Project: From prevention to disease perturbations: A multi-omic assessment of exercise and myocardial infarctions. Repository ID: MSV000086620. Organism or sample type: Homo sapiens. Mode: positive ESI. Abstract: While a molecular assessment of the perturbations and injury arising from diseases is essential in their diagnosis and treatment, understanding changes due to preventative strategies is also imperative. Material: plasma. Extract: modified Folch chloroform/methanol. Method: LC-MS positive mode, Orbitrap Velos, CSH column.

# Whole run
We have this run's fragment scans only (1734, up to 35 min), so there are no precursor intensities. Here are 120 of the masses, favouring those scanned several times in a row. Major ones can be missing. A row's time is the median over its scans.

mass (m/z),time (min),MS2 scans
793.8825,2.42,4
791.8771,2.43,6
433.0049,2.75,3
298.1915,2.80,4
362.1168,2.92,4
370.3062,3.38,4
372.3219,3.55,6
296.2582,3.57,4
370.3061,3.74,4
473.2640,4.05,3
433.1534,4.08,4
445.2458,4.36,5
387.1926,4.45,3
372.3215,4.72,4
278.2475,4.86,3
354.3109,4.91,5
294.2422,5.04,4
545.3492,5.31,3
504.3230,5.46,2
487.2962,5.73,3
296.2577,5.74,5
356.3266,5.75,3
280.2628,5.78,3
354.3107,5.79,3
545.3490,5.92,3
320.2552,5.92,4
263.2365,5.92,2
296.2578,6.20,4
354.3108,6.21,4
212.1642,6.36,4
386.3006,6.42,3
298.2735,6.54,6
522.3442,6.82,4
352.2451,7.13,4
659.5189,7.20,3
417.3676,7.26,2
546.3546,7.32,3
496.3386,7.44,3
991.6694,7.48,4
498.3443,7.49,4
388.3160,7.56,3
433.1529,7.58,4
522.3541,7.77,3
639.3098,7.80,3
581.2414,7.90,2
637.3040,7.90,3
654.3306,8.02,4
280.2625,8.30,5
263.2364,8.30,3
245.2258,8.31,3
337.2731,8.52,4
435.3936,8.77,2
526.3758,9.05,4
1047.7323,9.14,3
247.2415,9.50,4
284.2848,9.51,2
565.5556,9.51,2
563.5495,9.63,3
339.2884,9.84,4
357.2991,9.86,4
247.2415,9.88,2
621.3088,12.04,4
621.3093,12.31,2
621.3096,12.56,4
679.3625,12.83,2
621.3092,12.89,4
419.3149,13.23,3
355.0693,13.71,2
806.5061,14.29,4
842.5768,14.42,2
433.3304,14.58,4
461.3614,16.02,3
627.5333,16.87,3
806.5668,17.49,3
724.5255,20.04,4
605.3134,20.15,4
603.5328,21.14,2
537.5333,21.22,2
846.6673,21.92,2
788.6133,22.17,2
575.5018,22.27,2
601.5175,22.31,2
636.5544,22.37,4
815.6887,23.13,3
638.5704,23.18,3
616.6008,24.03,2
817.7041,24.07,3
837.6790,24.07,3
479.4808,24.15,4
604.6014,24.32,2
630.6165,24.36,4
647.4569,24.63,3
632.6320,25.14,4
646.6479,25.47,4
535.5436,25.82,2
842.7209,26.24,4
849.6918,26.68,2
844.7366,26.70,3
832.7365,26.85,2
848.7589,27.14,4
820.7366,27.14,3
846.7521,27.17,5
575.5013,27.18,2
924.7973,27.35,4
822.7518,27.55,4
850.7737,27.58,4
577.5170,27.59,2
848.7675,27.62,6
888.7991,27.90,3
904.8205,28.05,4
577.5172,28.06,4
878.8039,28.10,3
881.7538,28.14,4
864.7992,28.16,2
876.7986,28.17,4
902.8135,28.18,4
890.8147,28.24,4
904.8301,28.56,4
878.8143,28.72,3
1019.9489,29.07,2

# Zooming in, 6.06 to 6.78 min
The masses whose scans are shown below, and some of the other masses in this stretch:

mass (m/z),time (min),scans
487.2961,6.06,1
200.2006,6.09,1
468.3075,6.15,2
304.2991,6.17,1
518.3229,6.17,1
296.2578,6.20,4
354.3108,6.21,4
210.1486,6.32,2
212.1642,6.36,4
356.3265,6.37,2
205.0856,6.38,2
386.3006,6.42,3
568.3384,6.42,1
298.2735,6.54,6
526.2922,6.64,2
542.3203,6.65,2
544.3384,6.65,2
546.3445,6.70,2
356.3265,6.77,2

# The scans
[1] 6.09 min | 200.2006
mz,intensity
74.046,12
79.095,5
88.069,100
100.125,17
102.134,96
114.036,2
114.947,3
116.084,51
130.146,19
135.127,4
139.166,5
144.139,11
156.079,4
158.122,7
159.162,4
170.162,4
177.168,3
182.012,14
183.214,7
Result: Best ion formula, uncertain: C12H26NO+. Some main peaks are unassigned, so the spectrum may be mixed.

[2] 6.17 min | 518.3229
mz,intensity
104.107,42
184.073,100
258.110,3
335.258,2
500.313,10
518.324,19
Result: Fragments are those of a lysophosphatidylcholine. Mass fits LPC 18:3, C26H48NO7P, as [M+H]+.
Assigned peaks:
104.107: C5H14NO+
184.073: C5H15NO4P+
500.313: C26H47NO6P+ loss of H2O
518.324: precursor

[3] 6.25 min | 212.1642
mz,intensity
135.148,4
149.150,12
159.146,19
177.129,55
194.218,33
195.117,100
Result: Best ion formula, uncertain: C12H22NO2+. Some main peaks are unassigned, so the spectrum may be mixed.

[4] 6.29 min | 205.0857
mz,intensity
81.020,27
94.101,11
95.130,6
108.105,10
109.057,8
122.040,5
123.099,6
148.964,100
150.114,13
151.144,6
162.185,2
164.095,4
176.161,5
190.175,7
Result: Best ion formula, uncertain: C12H13O3+. This scan alone may not settle the call. Some main peaks are unassigned, so the spectrum may be mixed.

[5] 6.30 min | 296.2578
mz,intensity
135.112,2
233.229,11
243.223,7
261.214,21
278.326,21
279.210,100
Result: Ion formula C18H34NO2+; adduct and structure open. This scan alone may not settle the call. Some main peaks are unassigned, so the spectrum may be mixed.

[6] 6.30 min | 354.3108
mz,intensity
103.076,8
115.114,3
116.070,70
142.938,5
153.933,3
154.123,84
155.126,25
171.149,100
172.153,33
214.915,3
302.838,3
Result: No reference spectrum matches. Formula candidates: C20H40N3O2+ 0.58. Top candidate: [M+H]+ of C20H39N3O2. If C20H40N3O2+: assigned product ions: 171.149 C9H19N2O+, 154.123 C9H16NO+, 116.070 C5H10NO2+, 103.076 C5H11O2+.

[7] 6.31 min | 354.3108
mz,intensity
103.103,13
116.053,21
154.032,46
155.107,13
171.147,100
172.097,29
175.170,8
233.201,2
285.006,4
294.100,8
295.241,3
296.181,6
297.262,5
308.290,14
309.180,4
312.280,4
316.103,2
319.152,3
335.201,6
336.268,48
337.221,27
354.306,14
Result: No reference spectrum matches. No confident formula. Fragments with one fitting formula: 155.107 C9H15O2+.

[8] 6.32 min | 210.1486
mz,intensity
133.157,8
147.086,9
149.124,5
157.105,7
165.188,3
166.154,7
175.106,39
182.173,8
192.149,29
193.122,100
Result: Ion formula C12H20NO2+; adduct and structure open. Confidence 0.97.
Assigned peaks:
193.122: C12H17O2+ loss of NH3

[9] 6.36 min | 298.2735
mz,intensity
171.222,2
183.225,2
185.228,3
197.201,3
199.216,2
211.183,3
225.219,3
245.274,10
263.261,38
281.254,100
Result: Best ion formula, uncertain: C18H36NO2+. Some main peaks are unassigned, so the spectrum may be mixed.

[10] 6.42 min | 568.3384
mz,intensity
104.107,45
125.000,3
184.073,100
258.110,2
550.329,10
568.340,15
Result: [M+H]+ of LPC 22:6, C30H50NO7P (rule-based lipid annotation). Double-bond position and branching are not determined.
Assigned peaks:
104.107: C5H14NO+
184.073: C5H15NO4P+
550.329: C30H49NO6P+ loss of H2O
568.340: precursor

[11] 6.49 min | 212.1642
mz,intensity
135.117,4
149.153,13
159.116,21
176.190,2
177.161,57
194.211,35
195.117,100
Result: Ion formula C12H22NO2+; adduct and structure open. This scan alone may not settle the call. Some main peaks are unassigned, so the spectrum may be mixed.

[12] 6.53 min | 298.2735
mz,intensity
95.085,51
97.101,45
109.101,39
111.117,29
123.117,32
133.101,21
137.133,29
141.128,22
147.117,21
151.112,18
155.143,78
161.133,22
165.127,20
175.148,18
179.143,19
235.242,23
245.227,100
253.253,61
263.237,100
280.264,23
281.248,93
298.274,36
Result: Ion formula C18H36NO2+; adduct and structure open. Confidence 1.00.
Assigned peaks:
95.085: C7H11+
97.101: C7H13+
109.101: C8H13+
111.117: C8H15+
123.117: C9H15+
133.101: C10H13+
137.133: C10H17+
141.128: C9H17O+
147.117: C11H15+
151.112: C10H15O+
155.143: C10H19O+
161.133: C12H17+
235.242: C17H31+ loss of CH5NO2
245.227: C18H29+ loss of 2 H2O + NH3
253.253: C17H33O+ loss of CH3NO
263.237: C18H31O+ loss of H2O + NH3
280.264: C18H34NO+ loss of H2O
281.248: C18H33O2+ loss of NH3
298.274: precursor

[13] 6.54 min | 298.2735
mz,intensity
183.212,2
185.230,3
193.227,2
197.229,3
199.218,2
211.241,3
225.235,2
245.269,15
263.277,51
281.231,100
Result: Ion formula C18H36NO2+; adduct and structure open. Some main peaks are unassigned, so the spectrum may be mixed.

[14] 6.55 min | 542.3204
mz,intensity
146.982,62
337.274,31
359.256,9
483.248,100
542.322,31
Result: Likely formula C26H50NO7P ([M+Na]+, ion C26H50NNaO7P+). Confidence 0.96.
Assigned peaks:
146.982: C2H5NaO4P+
337.274: C21H37O3+
359.256: C21H36NaO3+
483.248: C23H41NaO7P+ loss of C3H9N
542.322: precursor

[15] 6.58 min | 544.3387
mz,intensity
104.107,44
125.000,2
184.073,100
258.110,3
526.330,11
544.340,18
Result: lysophosphatidylcholine; LPC 20:4; C28H50NO7P; [M+H]+. Double-bond position and branching are not determined.
Assigned peaks:
104.107: C5H14NO+
184.073: C5H15NO4P+
526.330: C28H49NO6P+ loss of H2O
544.340: precursor

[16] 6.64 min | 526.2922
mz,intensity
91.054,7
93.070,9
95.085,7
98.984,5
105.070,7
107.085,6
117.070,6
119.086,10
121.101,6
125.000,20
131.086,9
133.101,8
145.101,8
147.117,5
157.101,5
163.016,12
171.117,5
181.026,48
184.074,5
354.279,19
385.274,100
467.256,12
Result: Lipid: LPE 22:6 (C27H44NO7P, [M+H]+). Double-bond position and branching are not determined.
Assigned peaks:
91.054: C7H7+
93.070: C7H9+
95.085: C7H11+
98.984: H4O4P+
105.070: C8H9+
107.085: C8H11+
117.070: C9H9+
119.086: C9H11+
121.101: C9H13+
131.086: C10H11+
133.101: C10H13+
145.101: C11H13+
147.117: C11H15+
157.101: C12H13+
163.016: C5H8O4P+
171.117: C13H15+
181.026: C5H10O5P+
354.279: C24H36NO+
385.274: C25H37O3+
467.256: C25H40O6P+ loss of C2H5NO

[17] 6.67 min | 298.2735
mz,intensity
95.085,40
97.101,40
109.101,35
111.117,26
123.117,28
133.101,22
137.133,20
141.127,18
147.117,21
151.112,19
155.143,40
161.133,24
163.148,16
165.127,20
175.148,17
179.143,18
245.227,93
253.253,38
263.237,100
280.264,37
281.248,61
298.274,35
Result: Ion formula C18H36NO2+; adduct and structure open. Confidence 0.98.
Ranked candidates for C18H35NO2 [M+H]+:
10-oxooctadecanamide, CCCCCCCCC(=O)CCCCCCCCC(N)=O: 42%
8-(3-octyloxiran-2-yl)octanamide, CCCCCCCCC1OC1CCCCCCCC(N)=O: 8%
none of these: 50%
Assigned peaks:
95.085: C7H11+
97.101: C7H13+
109.101: C8H13+
111.117: C8H15+
123.117: C9H15+
133.101: C10H13+
137.133: C10H17+
141.127: C9H17O+
147.117: C11H15+
151.112: C10H15O+
155.143: C10H19O+
161.133: C12H17+
163.148: C12H19+
245.227: C18H29+ loss of 2 H2O + NH3
253.253: C17H33O+ loss of CH3NO
263.237: C18H31O+ loss of H2O + NH3
280.264: C18H34NO+ loss of H2O
281.248: C18H33O2+ loss of NH3
298.274: precursor

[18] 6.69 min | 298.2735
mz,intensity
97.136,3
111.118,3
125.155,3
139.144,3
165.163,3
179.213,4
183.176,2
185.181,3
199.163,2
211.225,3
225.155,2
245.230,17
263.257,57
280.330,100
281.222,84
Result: Best ion formula, uncertain: C18H36NO2+. Some main peaks are unassigned, so the spectrum may be mixed.

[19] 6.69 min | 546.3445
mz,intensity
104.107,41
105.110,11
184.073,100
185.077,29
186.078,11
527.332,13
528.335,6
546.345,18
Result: Tentatively the lipid LPC 20:4 (C28H50NO7P, [M+H]+). What was isolated is the M+2 isotope of that ion. Confidence 0.65.

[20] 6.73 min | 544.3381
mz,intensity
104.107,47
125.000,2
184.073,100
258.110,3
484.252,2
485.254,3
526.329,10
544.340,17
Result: Fragments are those of a lysophosphatidylcholine. Mass fits LPC 20:4, C28H50NO7P, as [M+H]+.
Assigned peaks:
104.107: C5H14NO+
184.073: C5H15NO4P+
526.329: C28H49NO6P+ loss of H2O
544.340: precursor

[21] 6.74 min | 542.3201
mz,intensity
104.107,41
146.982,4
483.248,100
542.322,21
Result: Likely formula C26H50NO7P ([M+Na]+, ion C26H50NNaO7P+). Confidence 0.99.
Assigned peaks:
104.107: C5H14NO+
146.982: C2H5NaO4P+
483.248: C23H41NaO7P+ loss of C3H9N
542.322: precursor

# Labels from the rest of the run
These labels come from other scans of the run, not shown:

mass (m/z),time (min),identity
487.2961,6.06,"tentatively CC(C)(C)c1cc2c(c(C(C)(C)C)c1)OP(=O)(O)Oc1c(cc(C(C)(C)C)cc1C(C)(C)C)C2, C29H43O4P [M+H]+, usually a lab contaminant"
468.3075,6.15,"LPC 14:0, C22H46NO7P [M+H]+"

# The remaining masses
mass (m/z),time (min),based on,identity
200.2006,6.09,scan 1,tentatively C12H26NO+ (the spectrum may be mixed)
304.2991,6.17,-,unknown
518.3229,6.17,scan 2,"LPC 18:3, C26H48NO7P [M+H]+"
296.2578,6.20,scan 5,probably C18H34NO2+ (the spectrum may be mixed)
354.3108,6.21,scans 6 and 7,unknown
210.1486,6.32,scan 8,C12H20NO2+
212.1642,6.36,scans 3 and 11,tentatively C12H22NO2+ (the spectrum may be mixed)
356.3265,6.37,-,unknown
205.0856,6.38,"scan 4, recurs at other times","tentatively C12H13O3+ (the spectrum may be mixed) (perhaps background, or a peak's tail)"
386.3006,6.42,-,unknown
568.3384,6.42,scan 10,"LPC 22:6, C30H50NO7P [M+H]+"
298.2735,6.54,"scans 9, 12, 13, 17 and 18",tentatively C18H36NO2+ (the spectrum may be mixed)
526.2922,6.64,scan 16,"LPE 22:6, C27H44NO7P [M+H]+"
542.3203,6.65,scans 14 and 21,probably C26H50NO7P [M+Na]+
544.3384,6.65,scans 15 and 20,"LPC 20:4, C28H50NO7P [M+H]+"
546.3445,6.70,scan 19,perhaps an isotope peak of C28H51NO7P+
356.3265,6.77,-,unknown